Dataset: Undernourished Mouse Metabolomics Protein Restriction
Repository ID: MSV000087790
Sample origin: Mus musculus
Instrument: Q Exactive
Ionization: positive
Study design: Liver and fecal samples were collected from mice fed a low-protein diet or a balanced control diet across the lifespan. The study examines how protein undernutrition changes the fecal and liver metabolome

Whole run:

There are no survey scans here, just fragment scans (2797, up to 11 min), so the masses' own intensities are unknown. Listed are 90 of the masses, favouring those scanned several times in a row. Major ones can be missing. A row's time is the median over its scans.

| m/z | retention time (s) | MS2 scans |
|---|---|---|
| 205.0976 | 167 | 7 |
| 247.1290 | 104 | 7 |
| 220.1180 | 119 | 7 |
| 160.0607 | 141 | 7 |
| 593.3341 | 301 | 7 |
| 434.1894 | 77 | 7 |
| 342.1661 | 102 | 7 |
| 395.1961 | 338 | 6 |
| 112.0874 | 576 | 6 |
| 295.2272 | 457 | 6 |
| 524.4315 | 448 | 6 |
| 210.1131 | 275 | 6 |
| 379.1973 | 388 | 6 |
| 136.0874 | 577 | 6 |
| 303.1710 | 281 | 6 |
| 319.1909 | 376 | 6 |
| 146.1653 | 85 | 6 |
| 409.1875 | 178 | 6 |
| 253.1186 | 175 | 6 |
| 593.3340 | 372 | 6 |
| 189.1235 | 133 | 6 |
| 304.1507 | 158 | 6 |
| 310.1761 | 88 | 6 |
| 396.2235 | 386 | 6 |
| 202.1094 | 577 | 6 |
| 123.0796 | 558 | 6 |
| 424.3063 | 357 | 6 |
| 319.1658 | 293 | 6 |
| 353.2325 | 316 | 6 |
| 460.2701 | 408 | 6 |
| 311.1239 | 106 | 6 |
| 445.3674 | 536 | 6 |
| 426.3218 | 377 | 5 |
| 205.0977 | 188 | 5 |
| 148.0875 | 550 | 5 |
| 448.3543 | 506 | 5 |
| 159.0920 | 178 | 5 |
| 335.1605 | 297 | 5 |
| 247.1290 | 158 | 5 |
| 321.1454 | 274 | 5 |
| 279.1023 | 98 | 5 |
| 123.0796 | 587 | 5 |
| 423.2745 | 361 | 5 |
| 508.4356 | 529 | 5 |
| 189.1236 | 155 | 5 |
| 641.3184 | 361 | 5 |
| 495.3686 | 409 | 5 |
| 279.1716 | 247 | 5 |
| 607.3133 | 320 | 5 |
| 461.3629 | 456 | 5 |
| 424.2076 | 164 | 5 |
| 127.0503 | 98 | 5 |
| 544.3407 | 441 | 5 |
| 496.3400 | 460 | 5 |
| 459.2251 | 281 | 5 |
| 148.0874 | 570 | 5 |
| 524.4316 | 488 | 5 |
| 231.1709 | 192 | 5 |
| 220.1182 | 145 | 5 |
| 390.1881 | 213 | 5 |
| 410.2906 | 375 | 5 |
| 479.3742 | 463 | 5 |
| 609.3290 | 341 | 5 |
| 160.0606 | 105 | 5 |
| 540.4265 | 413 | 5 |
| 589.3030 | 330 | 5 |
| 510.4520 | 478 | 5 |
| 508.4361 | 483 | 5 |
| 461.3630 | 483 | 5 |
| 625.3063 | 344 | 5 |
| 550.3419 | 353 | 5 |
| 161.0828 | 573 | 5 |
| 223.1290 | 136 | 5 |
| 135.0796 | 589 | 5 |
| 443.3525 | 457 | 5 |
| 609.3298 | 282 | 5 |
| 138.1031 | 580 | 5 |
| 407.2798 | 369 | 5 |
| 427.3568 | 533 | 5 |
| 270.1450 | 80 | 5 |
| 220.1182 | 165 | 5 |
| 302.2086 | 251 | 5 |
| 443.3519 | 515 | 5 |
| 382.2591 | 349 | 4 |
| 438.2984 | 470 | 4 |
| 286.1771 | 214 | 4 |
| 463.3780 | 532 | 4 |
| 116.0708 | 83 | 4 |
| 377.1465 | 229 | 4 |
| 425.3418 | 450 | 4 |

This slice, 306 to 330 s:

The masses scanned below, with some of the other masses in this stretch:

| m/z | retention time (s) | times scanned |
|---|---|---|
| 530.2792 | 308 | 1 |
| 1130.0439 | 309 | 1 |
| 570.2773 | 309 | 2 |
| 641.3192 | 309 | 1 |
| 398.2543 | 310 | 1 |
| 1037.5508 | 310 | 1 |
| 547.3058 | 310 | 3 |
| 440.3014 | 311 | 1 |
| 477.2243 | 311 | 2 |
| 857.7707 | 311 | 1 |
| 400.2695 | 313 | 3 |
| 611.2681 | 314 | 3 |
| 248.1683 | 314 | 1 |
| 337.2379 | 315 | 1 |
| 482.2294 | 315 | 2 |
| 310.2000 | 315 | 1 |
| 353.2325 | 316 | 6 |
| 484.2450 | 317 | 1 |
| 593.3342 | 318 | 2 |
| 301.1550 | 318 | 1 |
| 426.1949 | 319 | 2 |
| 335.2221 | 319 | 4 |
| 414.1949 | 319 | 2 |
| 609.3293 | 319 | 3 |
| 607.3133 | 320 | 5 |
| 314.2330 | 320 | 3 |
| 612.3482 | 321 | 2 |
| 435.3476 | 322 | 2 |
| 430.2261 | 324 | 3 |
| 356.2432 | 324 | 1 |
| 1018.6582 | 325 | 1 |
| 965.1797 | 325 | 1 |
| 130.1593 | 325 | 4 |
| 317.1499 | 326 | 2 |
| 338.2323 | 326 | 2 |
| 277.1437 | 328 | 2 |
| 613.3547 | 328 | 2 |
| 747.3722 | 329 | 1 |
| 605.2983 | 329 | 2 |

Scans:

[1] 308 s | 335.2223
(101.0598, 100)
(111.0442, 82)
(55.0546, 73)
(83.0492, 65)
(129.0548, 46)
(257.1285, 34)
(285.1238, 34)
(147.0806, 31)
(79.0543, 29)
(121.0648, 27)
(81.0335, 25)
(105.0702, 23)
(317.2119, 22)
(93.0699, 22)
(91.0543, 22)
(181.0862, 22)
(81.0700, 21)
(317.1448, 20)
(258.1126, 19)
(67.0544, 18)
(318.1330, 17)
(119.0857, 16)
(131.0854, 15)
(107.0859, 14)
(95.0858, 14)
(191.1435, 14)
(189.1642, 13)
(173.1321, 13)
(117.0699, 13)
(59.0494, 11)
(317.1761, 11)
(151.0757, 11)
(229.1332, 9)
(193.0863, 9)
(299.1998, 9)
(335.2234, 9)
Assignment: The ion is C20H31O4+.
Peak assignments:
55.0546 C4H7+
59.0494 C3H7O+
67.0544 C5H7+
79.0543 C6H7+
81.0335 C5H5O+
81.0700 C6H9+
83.0492 C5H7O+
91.0543 C7H7+
93.0699 C7H9+
95.0858 C7H11+
101.0598 C5H9O2+
105.0702 C8H9+
107.0859 C8H11+
111.0442 C6H7O2+
117.0699 C9H9+
119.0857 C9H11+
121.0648 C8H9O+
129.0548 C6H9O3+
131.0854 C10H11+
147.0806 C10H11O+
151.0757 C9H11O2+
173.1321 C13H17+
181.0862 C10H13O3+
189.1642 C14H21+
191.1435 C13H19O+
193.0863 C11H13O3+
299.1998 C20H27O2+ loss of 2 H2O
317.2119 C20H29O3+ loss of H2O
335.2234 C20H31O4+ precursor

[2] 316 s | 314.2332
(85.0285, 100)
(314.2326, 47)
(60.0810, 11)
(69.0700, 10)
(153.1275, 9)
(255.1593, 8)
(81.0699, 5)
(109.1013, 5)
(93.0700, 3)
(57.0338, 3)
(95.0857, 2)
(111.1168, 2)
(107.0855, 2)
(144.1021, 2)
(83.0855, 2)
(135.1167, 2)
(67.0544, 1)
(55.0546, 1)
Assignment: Level 3: CAR 10:1 | C17H31NO4 | [M+H]+.
Peak assignments:
60.0810 C3H10N+
69.0700 C5H9+
81.0699 C6H9+
85.0285 C4H5O2+
109.1013 C8H13+
153.1275 C10H17O+
255.1593 C14H23O4+ loss of C3H9N
314.2326 C17H32NO4+ precursor

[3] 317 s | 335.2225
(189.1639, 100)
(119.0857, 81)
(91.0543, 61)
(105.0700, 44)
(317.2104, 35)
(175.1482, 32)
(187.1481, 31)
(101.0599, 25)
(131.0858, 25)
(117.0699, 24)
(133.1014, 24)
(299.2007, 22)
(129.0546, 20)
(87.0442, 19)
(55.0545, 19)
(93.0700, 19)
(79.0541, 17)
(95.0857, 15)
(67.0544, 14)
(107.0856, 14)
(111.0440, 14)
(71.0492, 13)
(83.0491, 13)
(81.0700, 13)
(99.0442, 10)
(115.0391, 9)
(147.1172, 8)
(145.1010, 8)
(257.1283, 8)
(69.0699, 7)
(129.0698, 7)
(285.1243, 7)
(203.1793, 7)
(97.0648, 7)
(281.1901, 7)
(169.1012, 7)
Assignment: The ion is C20H31O4+.
Peak assignments:
55.0545 C4H7+
67.0544 C5H7+
69.0699 C5H9+
71.0492 C4H7O+
79.0541 C6H7+
81.0700 C6H9+
83.0491 C5H7O+
87.0442 C4H7O2+
91.0543 C7H7+
93.0700 C7H9+
95.0857 C7H11+
97.0648 C6H9O+
99.0442 C5H7O2+
101.0599 C5H9O2+
105.0700 C8H9+
107.0856 C8H11+
111.0440 C6H7O2+
115.0391 C5H7O3+
117.0699 C9H9+
119.0857 C9H11+
129.0546 C6H9O3+
129.0698 C10H9+
131.0858 C10H11+
133.1014 C10H13+
145.1010 C11H13+
147.1172 C11H15+
169.1012 C13H13+
175.1482 C13H19+
187.1481 C14H19+
189.1639 C14H21+
203.1793 C15H23+
281.1901 C20H25O+ loss of 3 H2O
299.2007 C20H27O2+ loss of 2 H2O
317.2104 C20H29O3+ loss of H2O

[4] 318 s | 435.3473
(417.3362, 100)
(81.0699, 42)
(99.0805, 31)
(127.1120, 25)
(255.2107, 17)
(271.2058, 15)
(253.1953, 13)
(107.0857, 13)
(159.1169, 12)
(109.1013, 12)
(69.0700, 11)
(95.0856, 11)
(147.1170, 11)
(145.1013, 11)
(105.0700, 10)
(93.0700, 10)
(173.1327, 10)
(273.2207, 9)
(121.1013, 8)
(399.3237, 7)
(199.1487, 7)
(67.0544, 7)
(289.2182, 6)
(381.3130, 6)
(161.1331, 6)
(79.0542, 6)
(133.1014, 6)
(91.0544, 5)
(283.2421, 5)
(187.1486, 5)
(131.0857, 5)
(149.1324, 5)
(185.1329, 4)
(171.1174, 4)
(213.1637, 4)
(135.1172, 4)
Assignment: Ion C27H47O4+, likely [M+H]+ of C27H46O4; structure open. Likely class: Steroids and steroid derivatives.
Peak assignments:
67.0544 C5H7+
69.0700 C5H9+
79.0542 C6H7+
81.0699 C6H9+
91.0544 C7H7+
93.0700 C7H9+
95.0856 C7H11+
99.0805 C6H11O+
105.0700 C8H9+
107.0857 C8H11+
109.1013 C8H13+
121.1013 C9H13+
127.1120 C8H15O+
131.0857 C10H11+
133.1014 C10H13+
135.1172 C10H15+
145.1013 C11H13+
147.1170 C11H15+
149.1324 C11H17+
159.1169 C12H15+
161.1331 C12H17+
171.1174 C13H15+
173.1327 C13H17+
185.1329 C14H17+
187.1486 C14H19+
199.1487 C15H19+
213.1637 C16H21+
273.2207 C19H29O+
417.3362 C27H45O3+ loss of H2O

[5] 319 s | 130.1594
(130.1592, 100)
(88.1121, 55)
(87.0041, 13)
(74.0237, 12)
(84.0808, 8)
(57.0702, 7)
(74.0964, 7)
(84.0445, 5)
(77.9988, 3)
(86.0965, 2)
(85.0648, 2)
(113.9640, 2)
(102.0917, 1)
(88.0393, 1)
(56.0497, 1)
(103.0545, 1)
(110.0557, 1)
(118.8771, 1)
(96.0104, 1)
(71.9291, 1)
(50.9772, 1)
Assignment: The ion is C8H20N+. Likely class: Organonitrogen compounds.
Peak assignments:
57.0702 C4H9+ loss of C4H11N
74.0964 C4H12N+ loss of C4H8
86.0965 C5H12N+ loss of C3H8
88.1121 C5H14N+ loss of C3H6
130.1592 C8H20N+ precursor

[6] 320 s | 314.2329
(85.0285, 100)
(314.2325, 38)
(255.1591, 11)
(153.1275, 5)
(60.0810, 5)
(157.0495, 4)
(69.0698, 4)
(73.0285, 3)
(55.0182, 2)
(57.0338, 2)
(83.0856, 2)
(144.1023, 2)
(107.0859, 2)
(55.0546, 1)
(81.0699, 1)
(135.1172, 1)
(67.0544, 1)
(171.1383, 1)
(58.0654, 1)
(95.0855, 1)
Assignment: Level 3: CAR 10:1 | C17H31NO4 | [M+H]+.
Peak assignments:
60.0810 C3H10N+
85.0285 C4H5O2+
153.1275 C10H17O+
157.0495 C7H9O4+
255.1591 C14H23O4+ loss of C3H9N
314.2325 C17H32NO4+ precursor

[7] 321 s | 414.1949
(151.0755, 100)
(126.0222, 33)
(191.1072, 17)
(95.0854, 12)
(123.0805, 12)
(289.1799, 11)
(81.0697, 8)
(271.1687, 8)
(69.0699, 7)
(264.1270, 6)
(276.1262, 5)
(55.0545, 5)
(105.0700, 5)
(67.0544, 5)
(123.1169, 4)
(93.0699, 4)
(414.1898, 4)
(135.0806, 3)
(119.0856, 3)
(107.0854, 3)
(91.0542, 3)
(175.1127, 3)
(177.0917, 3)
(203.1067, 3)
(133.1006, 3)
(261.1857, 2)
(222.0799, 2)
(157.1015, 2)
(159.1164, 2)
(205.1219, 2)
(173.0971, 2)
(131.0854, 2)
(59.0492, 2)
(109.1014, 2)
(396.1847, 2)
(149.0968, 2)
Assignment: Ion C20H32NO6S+, likely [M+H]+ of C20H31NO6S; structure open. Likely class: Benzopyrans.
Peak assignments:
55.0545 C4H7+
67.0544 C5H7+
69.0699 C5H9+
81.0697 C6H9+
95.0854 C7H11+
105.0700 C8H9+
123.0805 C8H11O+
123.1169 C9H15+
126.0222 C2H8NO3S+
151.0755 C9H11O2+
191.1072 C12H15O2+
264.1270 C11H22NO4S+
271.1687 C18H23O2+
276.1262 C12H22NO4S+
289.1799 C18H25O3+
414.1898 C20H32NO6S+ precursor
Chance of each structure for C20H31NO6S [M+H]+:
Cc1c(O)cc2c(c1C)OC(C)(CCCC(C)C(=O)NCCS(=O)(=O)O)CC2 (in silico): 0.21
none of these: 0.79

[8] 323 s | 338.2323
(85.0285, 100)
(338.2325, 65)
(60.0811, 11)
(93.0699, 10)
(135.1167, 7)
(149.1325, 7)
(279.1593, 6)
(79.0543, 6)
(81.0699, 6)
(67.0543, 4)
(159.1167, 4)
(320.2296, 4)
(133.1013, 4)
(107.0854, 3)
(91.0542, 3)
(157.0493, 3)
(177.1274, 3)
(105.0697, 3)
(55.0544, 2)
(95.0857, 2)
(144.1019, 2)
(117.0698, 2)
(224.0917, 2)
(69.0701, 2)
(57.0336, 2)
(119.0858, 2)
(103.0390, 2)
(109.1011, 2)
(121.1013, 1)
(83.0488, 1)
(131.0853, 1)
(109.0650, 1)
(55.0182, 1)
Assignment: acylcarnitine; CAR 12:3; C19H31NO4; [M+H]+.
Peak assignments:
60.0811 C3H10N+
67.0543 C5H7+
79.0543 C6H7+
81.0699 C6H9+
85.0285 C4H5O2+
93.0699 C7H9+
135.1167 C10H15+
149.1325 C11H17+
279.1593 C16H23O4+ loss of C3H9N
338.2325 C19H32NO4+ precursor

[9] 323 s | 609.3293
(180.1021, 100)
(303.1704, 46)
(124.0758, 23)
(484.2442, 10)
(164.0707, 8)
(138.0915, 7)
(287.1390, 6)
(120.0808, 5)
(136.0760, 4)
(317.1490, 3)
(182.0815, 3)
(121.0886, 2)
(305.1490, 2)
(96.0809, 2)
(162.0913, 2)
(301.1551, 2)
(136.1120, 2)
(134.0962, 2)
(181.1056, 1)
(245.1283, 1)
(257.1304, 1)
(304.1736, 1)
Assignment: Ion C33H45N4O7+, likely [M+H]+ of C33H44N4O7; structure open. Likely class: Tetrapyrroles and derivatives.
Peak assignments:
120.0808 C8H10N+
124.0758 C7H10NO+
138.0915 C8H12NO+
164.0707 C9H10NO2+
180.1021 C10H14NO2+
287.1390 C16H19N2O3+
303.1704 C17H23N2O3+
484.2442 C26H34N3O6+

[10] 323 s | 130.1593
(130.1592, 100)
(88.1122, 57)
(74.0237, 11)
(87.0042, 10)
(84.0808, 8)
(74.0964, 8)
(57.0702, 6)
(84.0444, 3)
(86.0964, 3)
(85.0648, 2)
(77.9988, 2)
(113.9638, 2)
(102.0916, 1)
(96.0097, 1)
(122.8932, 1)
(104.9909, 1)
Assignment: The ion is C8H20N+. Likely class: Organonitrogen compounds.
Peak assignments:
57.0702 C4H9+ loss of C4H11N
74.0964 C4H12N+ loss of C4H8
86.0964 C5H12N+ loss of C3H8
88.1122 C5H14N+ loss of C3H6
130.1592 C8H20N+ precursor

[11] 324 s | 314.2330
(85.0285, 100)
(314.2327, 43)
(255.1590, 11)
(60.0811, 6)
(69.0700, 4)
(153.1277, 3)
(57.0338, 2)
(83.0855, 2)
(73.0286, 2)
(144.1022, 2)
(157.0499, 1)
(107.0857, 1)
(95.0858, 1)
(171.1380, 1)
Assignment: Fragments are those of a acylcarnitine. Mass fits CAR 10:1, C17H31NO4, as [M+H]+.
Peak assignments:
60.0811 C3H10N+
85.0285 C4H5O2+
255.1590 C14H23O4+ loss of C3H9N
314.2327 C17H32NO4+ precursor

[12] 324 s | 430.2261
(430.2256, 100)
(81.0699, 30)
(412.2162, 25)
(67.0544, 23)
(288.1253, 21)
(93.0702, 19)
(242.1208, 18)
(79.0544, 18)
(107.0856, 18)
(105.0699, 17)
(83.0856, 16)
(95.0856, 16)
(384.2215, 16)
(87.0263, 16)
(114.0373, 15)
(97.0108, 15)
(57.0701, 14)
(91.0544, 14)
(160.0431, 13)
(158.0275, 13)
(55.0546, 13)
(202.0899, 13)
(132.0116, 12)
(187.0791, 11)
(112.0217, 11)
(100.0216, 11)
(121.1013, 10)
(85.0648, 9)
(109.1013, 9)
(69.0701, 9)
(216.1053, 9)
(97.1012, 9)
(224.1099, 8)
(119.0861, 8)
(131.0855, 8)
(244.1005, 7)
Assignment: The ion is C21H36NO6S+.
Peak assignments:
55.0546 C4H7+
57.0701 C4H9+
67.0544 C5H7+
69.0701 C5H9+
79.0544 C6H7+
81.0699 C6H9+
83.0856 C6H11+
85.0648 C5H9O+
87.0263 C4H7S+
91.0544 C7H7+
93.0702 C7H9+
95.0856 C7H11+
97.0108 C5H5S+
97.1012 C7H13+
100.0216 C4H6NS+
105.0699 C8H9+
107.0856 C8H11+
109.1013 C8H13+
112.0217 C5H6NS+
114.0373 C5H8NS+
119.0861 C9H11+
121.1013 C9H13+
131.0855 C10H11+
132.0116 C4H6NO2S+
158.0275 C6H8NO2S+
160.0431 C6H10NO2S+
187.0791 C9H15O2S+
202.0899 C9H16NO2S+
216.1053 C10H18NO2S+
224.1099 C12H18NOS+
242.1208 C12H20NO2S+
244.1005 C11H18NO3S+
288.1253 C13H22NO4S+
384.2215 C20H34NO4S+ loss of CH2O2
412.2162 C21H34NO5S+ loss of H2O
430.2256 C21H36NO6S+ precursor

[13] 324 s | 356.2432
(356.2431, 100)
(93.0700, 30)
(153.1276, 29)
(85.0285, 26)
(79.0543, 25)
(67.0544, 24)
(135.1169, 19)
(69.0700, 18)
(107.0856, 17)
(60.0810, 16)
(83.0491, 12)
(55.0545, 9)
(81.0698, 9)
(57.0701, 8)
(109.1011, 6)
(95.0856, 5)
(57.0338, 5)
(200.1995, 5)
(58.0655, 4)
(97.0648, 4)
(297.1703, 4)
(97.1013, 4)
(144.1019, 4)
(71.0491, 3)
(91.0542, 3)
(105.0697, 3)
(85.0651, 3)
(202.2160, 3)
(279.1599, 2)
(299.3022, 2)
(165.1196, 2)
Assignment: Level 3: CAR 12:2;O | C19H33NO5 | [M+H]+.
Peak assignments:
55.0545 C4H7+
57.0338 C3H5O+
57.0701 C4H9+
58.0655 C3H8N+
60.0810 C3H10N+
67.0544 C5H7+
69.0700 C5H9+
71.0491 C4H7O+
79.0543 C6H7+
81.0698 C6H9+
83.0491 C5H7O+
85.0285 C4H5O2+
85.0651 C5H9O+
91.0542 C7H7+
93.0700 C7H9+
95.0856 C7H11+
97.0648 C6H9O+
97.1013 C7H13+
105.0697 C8H9+
107.0856 C8H11+
109.1011 C8H13+
135.1169 C10H15+
144.1019 C7H14NO2+
153.1276 C10H17O+
202.2160 C12H28NO+
279.1599 C16H23O4+
297.1703 C16H25O5+ loss of C3H9N
356.2431 C19H34NO5+ precursor

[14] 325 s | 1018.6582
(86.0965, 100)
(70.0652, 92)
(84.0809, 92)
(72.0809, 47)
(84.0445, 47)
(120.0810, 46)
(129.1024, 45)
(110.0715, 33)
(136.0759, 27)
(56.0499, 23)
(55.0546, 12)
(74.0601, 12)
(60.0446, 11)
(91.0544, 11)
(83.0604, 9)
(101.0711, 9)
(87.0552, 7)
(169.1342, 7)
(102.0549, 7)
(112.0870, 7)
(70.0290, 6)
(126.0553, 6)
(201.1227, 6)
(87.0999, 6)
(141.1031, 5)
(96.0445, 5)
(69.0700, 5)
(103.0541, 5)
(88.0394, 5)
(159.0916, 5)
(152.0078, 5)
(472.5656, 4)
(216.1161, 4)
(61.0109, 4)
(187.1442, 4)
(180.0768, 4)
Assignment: Small ions: 169.1342 C9H17N2O+, 141.1031 C7H13N2O+, 136.0759 C8H10NO+, 129.1024 C6H13N2O+, 126.0553 C6H8NO2+, 120.0810 C8H10N+, 112.0870 C5H10N3+, 102.0549 C4H8NO2+, 101.0711 C4H9N2O+, 96.0445 C5H6NO+, 91.0544 C7H7+, 87.0552 C3H7N2O+, 86.0965 C5H12N+, 84.0809 C5H10N+, 84.0445 C4H6NO+, 83.0604 C4H7N2+, 74.0601 C3H8NO+, 72.0809 C4H10N+, 70.0652 C4H8N+, 70.0290 C3H4NO+, 69.0700 C5H9+, 60.0446 C2H6NO+, 56.0499 C3H6N+, 55.0546 C4H7+. Possible markers: 136.0759 (tyrosine immonium), 120.0810 (phenylalanine immonium), 86.0965 (leucine or isoleucine immonium).

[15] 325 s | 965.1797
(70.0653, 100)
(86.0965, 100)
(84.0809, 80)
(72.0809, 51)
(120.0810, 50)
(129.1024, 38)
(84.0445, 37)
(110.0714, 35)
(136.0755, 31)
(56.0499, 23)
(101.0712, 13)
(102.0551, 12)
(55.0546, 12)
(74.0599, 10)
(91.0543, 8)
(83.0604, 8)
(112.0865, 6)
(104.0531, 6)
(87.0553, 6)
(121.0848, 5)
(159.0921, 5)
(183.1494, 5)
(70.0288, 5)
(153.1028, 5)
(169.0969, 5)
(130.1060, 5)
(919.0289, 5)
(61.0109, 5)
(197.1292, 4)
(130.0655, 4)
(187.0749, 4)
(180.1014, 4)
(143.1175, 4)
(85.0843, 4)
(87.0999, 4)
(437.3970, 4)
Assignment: Small ions: 159.0921 C10H11N2+, 153.1028 C8H13N2O+, 129.1024 C6H13N2O+, 120.0810 C8H10N+, 112.0865 C5H10N3+, 102.0551 C4H8NO2+, 101.0712 C4H9N2O+, 91.0543 C7H7+, 87.0553 C3H7N2O+, 86.0965 C5H12N+, 84.0809 C5H10N+, 84.0445 C4H6NO+, 83.0604 C4H7N2+, 74.0599 C3H8NO+, 72.0809 C4H10N+, 70.0653 C4H8N+, 70.0288 C3H4NO+, 56.0499 C3H6N+, 55.0546 C4H7+. Possible markers: 120.0810 (phenylalanine immonium), 86.0965 (leucine or isoleucine immonium), 84.0809 (lysine or pipecolate immonium).

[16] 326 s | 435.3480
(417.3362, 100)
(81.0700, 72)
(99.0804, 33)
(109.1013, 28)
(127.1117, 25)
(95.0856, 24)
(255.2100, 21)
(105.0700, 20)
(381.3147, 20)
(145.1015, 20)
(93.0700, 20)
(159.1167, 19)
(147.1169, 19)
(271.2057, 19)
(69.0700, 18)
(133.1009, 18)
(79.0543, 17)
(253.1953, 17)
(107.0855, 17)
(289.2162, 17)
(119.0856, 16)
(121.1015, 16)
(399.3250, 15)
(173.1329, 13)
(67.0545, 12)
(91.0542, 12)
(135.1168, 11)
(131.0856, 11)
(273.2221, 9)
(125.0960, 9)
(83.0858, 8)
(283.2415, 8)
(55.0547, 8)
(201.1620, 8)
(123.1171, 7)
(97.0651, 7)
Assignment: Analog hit: Panaxatriol | CC1(C)CCCC(C)(C2CCC3(C)C2C(O)CC2C4(C)CCC(O)C(C)(C)C4C(O)CC23C)O1 | [M+H]+ | delta -42.0470 | -C3H6. So [M+H]+ of C27H46O4. Treat the relationship as a lead only.
Peak assignments:
55.0547 C4H7+
67.0545 C5H7+
69.0700 C5H9+
79.0543 C6H7+
81.0700 C6H9+
83.0858 C6H11+
91.0542 C7H7+
93.0700 C7H9+
95.0856 C7H11+
99.0804 C6H11O+
105.0700 C8H9+
107.0855 C8H11+
109.1013 C8H13+
119.0856 C9H11+
121.1015 C9H13+
123.1171 C9H15+
127.1117 C8H15O+
131.0856 C10H11+
133.1009 C10H13+
135.1168 C10H15+
145.1015 C11H13+
147.1169 C11H15+
159.1167 C12H15+
173.1329 C13H17+
381.3147 C27H41O+ loss of 3 H2O
399.3250 C27H43O2+ loss of 2 H2O
417.3362 C27H45O3+ loss of H2O

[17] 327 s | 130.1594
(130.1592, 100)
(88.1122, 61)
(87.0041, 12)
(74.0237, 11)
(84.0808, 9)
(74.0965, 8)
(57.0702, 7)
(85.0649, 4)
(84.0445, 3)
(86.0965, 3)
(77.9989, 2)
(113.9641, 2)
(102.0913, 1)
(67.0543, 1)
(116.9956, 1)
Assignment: The ion is C8H20N+. Likely class: Organonitrogen compounds.
Peak assignments:
57.0702 C4H9+ loss of C4H11N
74.0965 C4H12N+ loss of C4H8
86.0965 C5H12N+ loss of C3H8
88.1122 C5H14N+ loss of C3H6
130.1592 C8H20N+ precursor

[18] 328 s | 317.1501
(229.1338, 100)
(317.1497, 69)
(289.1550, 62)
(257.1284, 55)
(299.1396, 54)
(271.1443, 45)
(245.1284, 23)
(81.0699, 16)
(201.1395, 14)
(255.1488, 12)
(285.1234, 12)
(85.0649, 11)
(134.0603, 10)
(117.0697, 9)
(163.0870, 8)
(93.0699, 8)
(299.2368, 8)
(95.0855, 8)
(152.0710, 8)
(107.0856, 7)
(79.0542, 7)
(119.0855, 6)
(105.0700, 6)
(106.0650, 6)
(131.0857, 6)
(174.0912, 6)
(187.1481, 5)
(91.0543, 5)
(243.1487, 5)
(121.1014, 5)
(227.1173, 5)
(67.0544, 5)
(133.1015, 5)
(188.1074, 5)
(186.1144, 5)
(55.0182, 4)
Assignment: The ion is C17H21N2O4+. Likely class: Tetrapyrroles and derivatives.
Peak assignments:
55.0182 C3H3O+
67.0544 C5H7+
79.0542 C6H7+
81.0699 C6H9+
85.0649 C5H9O+
91.0543 C7H7+
93.0699 C7H9+
95.0855 C7H11+
105.0700 C8H9+
106.0650 C7H8N+
107.0856 C8H11+
117.0697 C9H9+
119.0855 C9H11+
121.1014 C9H13+
131.0857 C10H11+
133.1015 C10H13+
134.0603 C8H8NO+
152.0710 C8H10NO2+
163.0870 C9H11N2O+
174.0912 C11H12NO+
187.1481 C14H19+
188.1074 C12H14NO+
201.1395 C13H17N2+
227.1173 C14H15N2O+ loss of C3H6O3
229.1338 C14H17N2O+ loss of C3H4O3
243.1487 C15H19N2O+ loss of C2H2O3
245.1284 C14H17N2O2+ loss of C3H4O2
255.1488 C16H19N2O+ loss of CH2O3
257.1284 C15H17N2O2+ loss of C2H4O2
271.1443 C16H19N2O2+ loss of CH2O2
285.1234 C16H17N2O3+ loss of CH4O
289.1550 C16H21N2O3+ loss of CO
299.1396 C17H19N2O3+ loss of H2O
317.1497 C17H21N2O4+ precursor

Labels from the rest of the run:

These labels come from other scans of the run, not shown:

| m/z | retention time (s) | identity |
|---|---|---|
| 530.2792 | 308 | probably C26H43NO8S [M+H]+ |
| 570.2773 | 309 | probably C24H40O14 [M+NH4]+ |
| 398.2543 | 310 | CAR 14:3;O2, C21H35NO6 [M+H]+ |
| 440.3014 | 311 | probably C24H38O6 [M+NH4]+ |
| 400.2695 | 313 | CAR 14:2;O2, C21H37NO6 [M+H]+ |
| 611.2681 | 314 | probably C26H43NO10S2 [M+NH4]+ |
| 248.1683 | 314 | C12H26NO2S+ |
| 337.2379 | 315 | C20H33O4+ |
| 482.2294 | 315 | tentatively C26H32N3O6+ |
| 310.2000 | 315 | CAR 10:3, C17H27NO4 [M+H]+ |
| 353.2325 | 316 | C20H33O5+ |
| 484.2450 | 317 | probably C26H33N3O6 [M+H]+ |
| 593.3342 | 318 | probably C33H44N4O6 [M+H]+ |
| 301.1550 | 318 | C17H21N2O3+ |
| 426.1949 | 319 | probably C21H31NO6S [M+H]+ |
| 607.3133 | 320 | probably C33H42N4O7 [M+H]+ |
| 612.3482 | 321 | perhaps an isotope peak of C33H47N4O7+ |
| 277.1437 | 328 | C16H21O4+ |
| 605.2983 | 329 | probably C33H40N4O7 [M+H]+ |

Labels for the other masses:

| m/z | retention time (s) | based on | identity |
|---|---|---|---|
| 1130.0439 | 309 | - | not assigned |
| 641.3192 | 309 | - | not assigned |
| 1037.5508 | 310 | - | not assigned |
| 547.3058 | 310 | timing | probably [M+NH4]+ of the molecule that gives 530.2792 (C26H43NO8S) |
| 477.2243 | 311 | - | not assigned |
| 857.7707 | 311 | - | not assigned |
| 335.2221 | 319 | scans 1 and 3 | C20H31O4+ |
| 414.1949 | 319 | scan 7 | probably C20H31NO6S [M+H]+ |
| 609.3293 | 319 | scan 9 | probably C33H44N4O7 [M+H]+ |
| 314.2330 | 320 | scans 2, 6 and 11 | CAR 10:1, C17H31NO4 [M+H]+ |
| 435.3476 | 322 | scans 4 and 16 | probably C27H46O4 [M+H]+ |
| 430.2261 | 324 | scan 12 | C21H36NO6S+ |
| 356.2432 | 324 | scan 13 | CAR 12:2;O, C19H33NO5 [M+H]+ |
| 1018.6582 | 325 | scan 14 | not assigned |
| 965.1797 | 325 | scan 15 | not assigned |
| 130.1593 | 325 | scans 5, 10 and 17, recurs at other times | C8H20N+ (perhaps background, or a peak's tail) |
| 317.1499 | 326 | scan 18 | C17H21N2O4+ |
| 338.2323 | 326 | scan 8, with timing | CAR 12:3, C19H31NO4 [M+H]+, though it may just be [M+H-H2O]+ of the molecule that gives 356.2432 (CAR 12:2;O) |
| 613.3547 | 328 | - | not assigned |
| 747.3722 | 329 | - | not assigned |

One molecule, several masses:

- At 308 s, 2 masses probably come from one molecule, C26H43NO8S: 530.2792 [M+H]+ and 547.3058 [M+NH4]+.